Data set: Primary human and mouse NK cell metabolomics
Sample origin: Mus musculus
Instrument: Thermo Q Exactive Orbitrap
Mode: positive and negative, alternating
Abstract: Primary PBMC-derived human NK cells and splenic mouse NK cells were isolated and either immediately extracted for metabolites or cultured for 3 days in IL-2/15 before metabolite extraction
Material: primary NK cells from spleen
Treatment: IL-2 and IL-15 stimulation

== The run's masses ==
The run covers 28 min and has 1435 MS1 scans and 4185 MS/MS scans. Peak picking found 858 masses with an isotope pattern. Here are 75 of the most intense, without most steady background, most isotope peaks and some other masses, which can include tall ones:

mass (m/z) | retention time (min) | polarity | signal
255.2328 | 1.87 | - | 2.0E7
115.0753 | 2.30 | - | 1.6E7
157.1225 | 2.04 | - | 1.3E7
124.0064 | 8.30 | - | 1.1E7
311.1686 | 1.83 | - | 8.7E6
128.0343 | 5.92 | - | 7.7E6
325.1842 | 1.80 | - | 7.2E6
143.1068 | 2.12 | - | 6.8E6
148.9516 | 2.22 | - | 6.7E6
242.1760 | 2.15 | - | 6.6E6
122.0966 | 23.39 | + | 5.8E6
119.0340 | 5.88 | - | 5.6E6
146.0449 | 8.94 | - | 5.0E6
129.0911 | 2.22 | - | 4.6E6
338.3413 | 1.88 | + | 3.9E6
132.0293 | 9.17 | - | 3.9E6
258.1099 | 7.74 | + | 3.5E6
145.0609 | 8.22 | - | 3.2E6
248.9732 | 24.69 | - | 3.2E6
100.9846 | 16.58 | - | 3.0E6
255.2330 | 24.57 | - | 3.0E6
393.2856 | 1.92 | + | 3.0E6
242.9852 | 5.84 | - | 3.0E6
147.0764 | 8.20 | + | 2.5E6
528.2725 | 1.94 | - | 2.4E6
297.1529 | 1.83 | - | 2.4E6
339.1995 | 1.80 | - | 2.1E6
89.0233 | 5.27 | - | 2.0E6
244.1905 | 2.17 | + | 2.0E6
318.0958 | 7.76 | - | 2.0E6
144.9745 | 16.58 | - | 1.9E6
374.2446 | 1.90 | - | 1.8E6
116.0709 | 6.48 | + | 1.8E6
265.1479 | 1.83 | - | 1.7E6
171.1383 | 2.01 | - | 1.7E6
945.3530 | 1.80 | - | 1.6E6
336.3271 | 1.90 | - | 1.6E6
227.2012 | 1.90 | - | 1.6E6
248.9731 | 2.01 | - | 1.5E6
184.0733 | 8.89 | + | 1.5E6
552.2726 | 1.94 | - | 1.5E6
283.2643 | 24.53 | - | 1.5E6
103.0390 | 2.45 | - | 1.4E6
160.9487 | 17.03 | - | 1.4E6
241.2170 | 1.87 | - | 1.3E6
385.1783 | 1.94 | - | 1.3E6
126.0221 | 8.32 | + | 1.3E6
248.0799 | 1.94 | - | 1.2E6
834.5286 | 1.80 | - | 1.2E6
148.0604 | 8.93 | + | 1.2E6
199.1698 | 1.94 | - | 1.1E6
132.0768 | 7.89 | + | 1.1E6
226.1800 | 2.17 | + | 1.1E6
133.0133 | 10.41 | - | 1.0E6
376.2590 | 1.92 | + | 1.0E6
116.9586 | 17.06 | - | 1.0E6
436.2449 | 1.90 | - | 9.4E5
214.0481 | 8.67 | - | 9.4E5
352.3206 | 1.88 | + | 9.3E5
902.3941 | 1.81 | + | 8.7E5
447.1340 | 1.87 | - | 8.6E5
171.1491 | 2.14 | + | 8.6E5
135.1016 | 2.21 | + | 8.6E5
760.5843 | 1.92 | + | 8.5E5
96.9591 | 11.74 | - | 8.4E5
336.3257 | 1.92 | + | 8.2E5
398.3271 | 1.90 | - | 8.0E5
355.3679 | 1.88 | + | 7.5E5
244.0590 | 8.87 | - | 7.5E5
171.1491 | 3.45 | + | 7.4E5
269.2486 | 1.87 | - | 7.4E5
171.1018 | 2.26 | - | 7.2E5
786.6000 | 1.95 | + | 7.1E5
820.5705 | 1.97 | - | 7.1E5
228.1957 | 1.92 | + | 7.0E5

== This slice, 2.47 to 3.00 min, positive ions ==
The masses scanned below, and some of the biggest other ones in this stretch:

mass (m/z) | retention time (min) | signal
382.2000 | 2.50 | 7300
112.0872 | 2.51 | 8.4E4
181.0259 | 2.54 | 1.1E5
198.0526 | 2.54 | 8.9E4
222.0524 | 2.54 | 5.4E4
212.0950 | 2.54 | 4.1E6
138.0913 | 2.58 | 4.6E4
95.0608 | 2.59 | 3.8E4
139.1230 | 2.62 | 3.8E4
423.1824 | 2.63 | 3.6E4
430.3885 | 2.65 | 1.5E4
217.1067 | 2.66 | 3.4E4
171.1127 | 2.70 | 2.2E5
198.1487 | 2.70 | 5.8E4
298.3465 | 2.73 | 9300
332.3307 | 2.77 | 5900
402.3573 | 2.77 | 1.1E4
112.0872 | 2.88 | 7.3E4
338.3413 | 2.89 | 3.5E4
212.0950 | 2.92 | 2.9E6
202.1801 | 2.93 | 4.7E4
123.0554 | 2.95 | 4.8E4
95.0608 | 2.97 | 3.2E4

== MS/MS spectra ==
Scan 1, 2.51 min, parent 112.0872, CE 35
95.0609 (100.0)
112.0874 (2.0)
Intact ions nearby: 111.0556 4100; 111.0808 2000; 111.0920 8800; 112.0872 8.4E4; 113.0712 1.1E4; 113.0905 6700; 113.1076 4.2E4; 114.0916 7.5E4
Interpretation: Histamine, NCCc1c[nH]cn1 or a close isomer (C5H9N3, [M+H]+). Class: Organonitrogen compounds.
Structure candidates for C5H9N3 [M+H]+, most likely first: Histamine, NCCc1c[nH]cn1, p=48%; other, p=52%
Assigned peaks: 112.0874: C5H10N3+ precursor; 95.0609: C5H7N2+ (loss of NH3)

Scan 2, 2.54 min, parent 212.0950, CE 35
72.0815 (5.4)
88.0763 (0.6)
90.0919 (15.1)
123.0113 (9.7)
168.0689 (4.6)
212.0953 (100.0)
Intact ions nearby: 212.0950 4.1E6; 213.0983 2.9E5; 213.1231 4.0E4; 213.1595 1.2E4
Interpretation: The ion is C7H18NO4S+. Class: Organic sulfonic acids and derivatives.
Assigned peaks: 212.0953: C7H18NO4S+ precursor; 168.0689: C5H14NO3S+ (loss of C2H4O); 123.0113: C3H7O3S+ (loss of C4H11NO); 90.0919: C4H12NO+; 72.0815: C4H10N+

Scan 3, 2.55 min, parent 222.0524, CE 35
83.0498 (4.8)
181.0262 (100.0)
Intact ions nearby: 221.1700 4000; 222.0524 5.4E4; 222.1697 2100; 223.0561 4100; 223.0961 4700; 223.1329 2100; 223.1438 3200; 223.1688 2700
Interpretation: Best ion formula, uncertain: C7H13NO5P+.
Assigned peaks: 181.0262: C5H10O5P+ (loss of C2H3N); 83.0498: C5H7O+

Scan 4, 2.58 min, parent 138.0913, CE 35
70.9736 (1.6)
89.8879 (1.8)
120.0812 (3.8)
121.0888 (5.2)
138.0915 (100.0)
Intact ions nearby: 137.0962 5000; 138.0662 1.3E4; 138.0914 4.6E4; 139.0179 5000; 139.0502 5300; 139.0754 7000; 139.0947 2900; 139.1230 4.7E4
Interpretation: Ion C8H12NO+, likely [M+H]+ of C8H11NO; structure open.
Assigned peaks: 138.0915: C8H12NO+ precursor; 120.0812: C8H10N+ (loss of H2O)

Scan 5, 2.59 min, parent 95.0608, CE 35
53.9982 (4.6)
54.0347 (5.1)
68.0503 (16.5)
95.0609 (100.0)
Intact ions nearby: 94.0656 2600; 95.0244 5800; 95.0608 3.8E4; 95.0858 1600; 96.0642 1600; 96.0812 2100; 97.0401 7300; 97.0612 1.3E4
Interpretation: The ion is C5H7N2+.
Assigned peaks: 95.0609: C5H7N2+ precursor; 68.0503: C4H6N+ (loss of HCN); 54.0347: C3H4N+ (loss of C2H3N)

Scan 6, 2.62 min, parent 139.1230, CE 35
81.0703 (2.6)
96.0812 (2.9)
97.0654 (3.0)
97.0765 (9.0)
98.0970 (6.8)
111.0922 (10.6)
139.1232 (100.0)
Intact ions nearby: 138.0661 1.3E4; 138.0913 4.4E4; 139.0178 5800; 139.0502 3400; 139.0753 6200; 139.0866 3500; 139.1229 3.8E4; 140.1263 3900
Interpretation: The ion is C8H15N2+.
Assigned peaks: 139.1232: C8H15N2+ precursor; 111.0922: C6H11N2+ (loss of C2H4); 98.0970: C6H12N+ (loss of C2H3N); 97.0765: C5H9N2+ (loss of C3H6); 96.0812: C6H10N+ (loss of C2H5N); 81.0703: C6H9+ (loss of C2H6N2)

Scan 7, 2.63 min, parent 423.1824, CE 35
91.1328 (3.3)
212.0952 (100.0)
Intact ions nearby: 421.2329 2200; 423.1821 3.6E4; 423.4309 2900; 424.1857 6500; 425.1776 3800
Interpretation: The ion is C14H35N2O8S2+. Another ion of the same compound would help confirm this.
Assigned peaks: 212.0952: C7H18NO4S+

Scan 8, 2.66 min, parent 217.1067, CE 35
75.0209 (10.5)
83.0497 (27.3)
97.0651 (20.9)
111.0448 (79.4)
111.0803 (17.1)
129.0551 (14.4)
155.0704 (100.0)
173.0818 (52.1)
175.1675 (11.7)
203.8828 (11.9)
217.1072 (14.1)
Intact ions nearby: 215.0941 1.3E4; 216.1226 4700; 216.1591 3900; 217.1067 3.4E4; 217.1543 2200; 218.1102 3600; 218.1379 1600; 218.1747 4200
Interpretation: Ion C10H17O5+, likely [M+H]+ of C10H16O5; structure open.
Assigned peaks: 217.1072: C10H17O5+ precursor; 173.0818: C8H13O4+ (loss of C2H4O); 155.0704: C8H11O3+ (loss of C2H6O2); 129.0551: C6H9O3+ (loss of C4H8O2); 111.0803: C7H11O+; 111.0448: C6H7O2+; 97.0651: C6H9O+; 83.0497: C5H7O+

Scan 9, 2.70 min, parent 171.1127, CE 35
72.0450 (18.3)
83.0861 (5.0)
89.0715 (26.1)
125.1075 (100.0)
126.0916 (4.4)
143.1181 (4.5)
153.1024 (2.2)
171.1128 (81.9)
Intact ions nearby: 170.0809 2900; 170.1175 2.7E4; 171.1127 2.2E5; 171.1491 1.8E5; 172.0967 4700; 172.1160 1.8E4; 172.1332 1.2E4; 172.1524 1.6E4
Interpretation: Ion C8H15N2O2+, likely [M+H]+ of C8H14N2O2; structure open. Class: Carboxylic acids and derivatives.
Assigned peaks: 171.1128: C8H15N2O2+ precursor; 143.1181: C7H15N2O+ (loss of CO); 126.0916: C7H12NO+ (loss of CH3NO); 125.1075: C7H13N2+ (loss of CH2O2); 89.0715: C3H9N2O+ (loss of C5H6O); 83.0861: C6H11+ (loss of C2H4N2O2); 72.0450: C3H6NO+ (loss of C5H9NO)

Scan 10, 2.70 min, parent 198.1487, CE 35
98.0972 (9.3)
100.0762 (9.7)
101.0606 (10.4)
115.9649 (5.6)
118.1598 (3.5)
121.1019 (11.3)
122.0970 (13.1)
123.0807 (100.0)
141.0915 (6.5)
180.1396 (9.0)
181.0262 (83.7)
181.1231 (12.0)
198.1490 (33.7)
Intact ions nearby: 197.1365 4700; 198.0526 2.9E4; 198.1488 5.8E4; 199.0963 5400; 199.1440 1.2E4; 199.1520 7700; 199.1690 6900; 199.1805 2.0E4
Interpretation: The ion is C11H20NO2+.
Assigned peaks: 198.1490: C11H20NO2+ precursor; 181.1231: C11H17O2+ (loss of NH3); 180.1396: C11H18NO+ (loss of H2O); 141.0915: C8H13O2+ (loss of C3H7N); 123.0807: C8H11O+ (loss of C3H9NO); 122.0970: C8H12N+ (loss of C3H8O2); 121.1019: C9H13+ (loss of C2H7NO2); 101.0606: C5H9O2+ (loss of C6H11N); 100.0762: C5H10NO+ (loss of C6H10O); 98.0972: C6H12N+

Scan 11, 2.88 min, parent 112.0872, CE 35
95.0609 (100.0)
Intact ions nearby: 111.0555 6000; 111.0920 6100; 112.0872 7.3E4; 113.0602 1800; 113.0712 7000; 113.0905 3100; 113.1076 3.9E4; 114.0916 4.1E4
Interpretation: Histamine, NCCc1c[nH]cn1 or a close isomer (C5H9N3, [M+H]+). Class: Organonitrogen compounds.
Structure candidates for C5H9N3 [M+H]+, most likely first: Histamine, NCCc1c[nH]cn1, p=48%; other, p=52%
Assigned peaks: 95.0609: C5H7N2+ (loss of NH3)

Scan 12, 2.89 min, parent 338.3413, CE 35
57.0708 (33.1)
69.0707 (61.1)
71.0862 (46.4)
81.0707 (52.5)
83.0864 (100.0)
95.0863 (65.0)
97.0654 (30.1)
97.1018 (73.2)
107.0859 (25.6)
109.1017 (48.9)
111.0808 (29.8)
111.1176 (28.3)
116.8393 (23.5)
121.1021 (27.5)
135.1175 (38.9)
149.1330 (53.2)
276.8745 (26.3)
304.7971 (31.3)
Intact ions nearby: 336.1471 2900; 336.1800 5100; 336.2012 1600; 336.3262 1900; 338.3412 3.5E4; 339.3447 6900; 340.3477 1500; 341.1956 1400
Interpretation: Tentative: FA 22:1 amide (C22H43NO, [M+H]+). Class: fatty acid amide.
Assigned peaks: 149.1330: C11H17+; 135.1175: C10H15+; 121.1021: C9H13+; 111.1176: C8H15+; 111.0808: C7H11O+; 109.1017: C8H13+; 107.0859: C8H11+; 97.1018: C7H13+; 97.0654: C6H9O+; 95.0863: C7H11+; 83.0864: C6H11+; 81.0707: C6H9+; 71.0862: C5H11+; 69.0707: C5H9+; 57.0708: C4H9+

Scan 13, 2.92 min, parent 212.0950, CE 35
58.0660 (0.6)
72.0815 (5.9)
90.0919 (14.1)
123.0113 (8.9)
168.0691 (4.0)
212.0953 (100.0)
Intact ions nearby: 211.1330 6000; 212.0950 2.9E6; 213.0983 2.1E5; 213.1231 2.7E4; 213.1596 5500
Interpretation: The ion is C7H18NO4S+. Class: Organic sulfonic acids and derivatives.
Assigned peaks: 212.0953: C7H18NO4S+ precursor; 168.0691: C5H14NO3S+ (loss of C2H4O); 123.0113: C3H7O3S+ (loss of C4H11NO); 90.0919: C4H12NO+; 72.0815: C4H10N+

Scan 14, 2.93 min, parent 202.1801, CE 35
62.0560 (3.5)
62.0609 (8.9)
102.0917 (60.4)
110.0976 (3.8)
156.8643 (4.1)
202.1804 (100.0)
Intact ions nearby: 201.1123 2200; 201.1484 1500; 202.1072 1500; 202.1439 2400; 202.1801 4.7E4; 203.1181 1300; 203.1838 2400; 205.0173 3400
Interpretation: Ion C11H24NO2+, likely [M+H]+ of C11H23NO2; structure open.
Structure candidates for C11H23NO2 [M+H]+, most likely first: 4-Hydroxy-1-(2-hydroxyethyl)-2,2,6,6-tetramethylpiperidine, CC1(C)CC(O)CC(C)(C)N1CCO, p=25%; 1-(2-hydroxyethyl)-2,2,5,5-tetramethylpiperidin-4-ol, CC1(C)CN(CCO)C(C)(C)CC1O, p=4%; 1-(2-hydroxyethyl)-2,2,6,6-tetramethylpiperidin-3-ol, CC1(C)CCC(O)C(C)(C)N1CCO, p=4%; 2,2-diethyl-1-hydroxy-6,6-dimethylpiperidin-4-ol, CCC1(CC)CC(O)CC(C)(C)N1O, p=4%; 1-(2-hydroxyethyl)-2,2,5,6-tetramethylpiperidin-4-ol, CC1C(O)CC(C)(C)N(CCO)C1C, p=4%; other, p=59%
Assigned peaks: 202.1804: C11H24NO2+ precursor; 110.0976: C7H12N+; 102.0917: C5H12NO+; 62.0609: C2H8NO+

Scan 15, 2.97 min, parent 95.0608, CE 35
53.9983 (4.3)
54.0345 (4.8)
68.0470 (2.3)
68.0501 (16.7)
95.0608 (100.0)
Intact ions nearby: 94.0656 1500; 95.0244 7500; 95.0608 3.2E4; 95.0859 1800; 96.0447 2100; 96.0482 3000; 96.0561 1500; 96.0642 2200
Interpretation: Ion C5H7N2+, likely [M+H]+ of C5H6N2; structure open.
Structure candidates for C5H6N2 [M+H]+, most likely first: 2-methylpyrazine, Cc1cnccn1, p=41%; 5-methyl-4H-pyrimidine, CC1=CN=C=NC1, p=12%; 2-methyl-1H-pyrimidine, CC1=NC=C=CN1, p=6%; other, p=41%
Assigned peaks: 95.0608: C5H7N2+ precursor; 68.0501: C4H6N+ (loss of HCN); 54.0345: C3H4N+ (loss of C2H3N)

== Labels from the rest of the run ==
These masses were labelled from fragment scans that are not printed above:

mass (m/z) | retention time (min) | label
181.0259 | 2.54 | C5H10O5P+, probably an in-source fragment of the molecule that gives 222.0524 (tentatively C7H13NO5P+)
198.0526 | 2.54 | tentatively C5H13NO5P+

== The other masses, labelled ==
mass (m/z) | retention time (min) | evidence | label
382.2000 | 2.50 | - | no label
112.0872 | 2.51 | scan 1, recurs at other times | Histamine or an isomer, C5H9N3 [M+H]+ (perhaps background, or a peak's tail)
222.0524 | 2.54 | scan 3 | tentatively C7H13NO5P+
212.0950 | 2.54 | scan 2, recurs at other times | C7H18NO4S+ (perhaps background, or a peak's tail)
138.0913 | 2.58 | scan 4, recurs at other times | probably C8H11NO [M+H]+ (perhaps background, or a peak's tail)
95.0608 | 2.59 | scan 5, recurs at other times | C5H7N2+ (perhaps background, or a peak's tail)
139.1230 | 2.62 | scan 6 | C8H15N2+
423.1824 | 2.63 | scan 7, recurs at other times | probably C14H35N2O8S2+ (perhaps background, or a peak's tail)
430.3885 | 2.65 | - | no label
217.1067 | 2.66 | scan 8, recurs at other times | probably C10H16O5 [M+H]+ (perhaps background, or a peak's tail)
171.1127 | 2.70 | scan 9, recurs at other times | probably C8H14N2O2 [M+H]+ (perhaps background, or a peak's tail)
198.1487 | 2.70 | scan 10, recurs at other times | C11H20NO2+ (perhaps background, or a peak's tail)
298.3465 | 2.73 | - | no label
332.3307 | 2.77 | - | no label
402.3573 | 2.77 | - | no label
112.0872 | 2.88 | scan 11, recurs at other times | Histamine or an isomer, C5H9N3 [M+H]+ (perhaps background, or a peak's tail)
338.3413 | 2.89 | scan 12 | tentatively FA 22:1 amide or an isomer, C22H43NO [M+H]+, usually a lab contaminant
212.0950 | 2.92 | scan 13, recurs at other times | C7H18NO4S+ (perhaps background, or a peak's tail)
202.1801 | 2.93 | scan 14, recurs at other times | probably C11H23NO2 [M+H]+ (perhaps background, or a peak's tail)
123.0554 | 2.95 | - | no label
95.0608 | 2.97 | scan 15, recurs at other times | probably C5H6N2 [M+H]+ (perhaps background, or a peak's tail)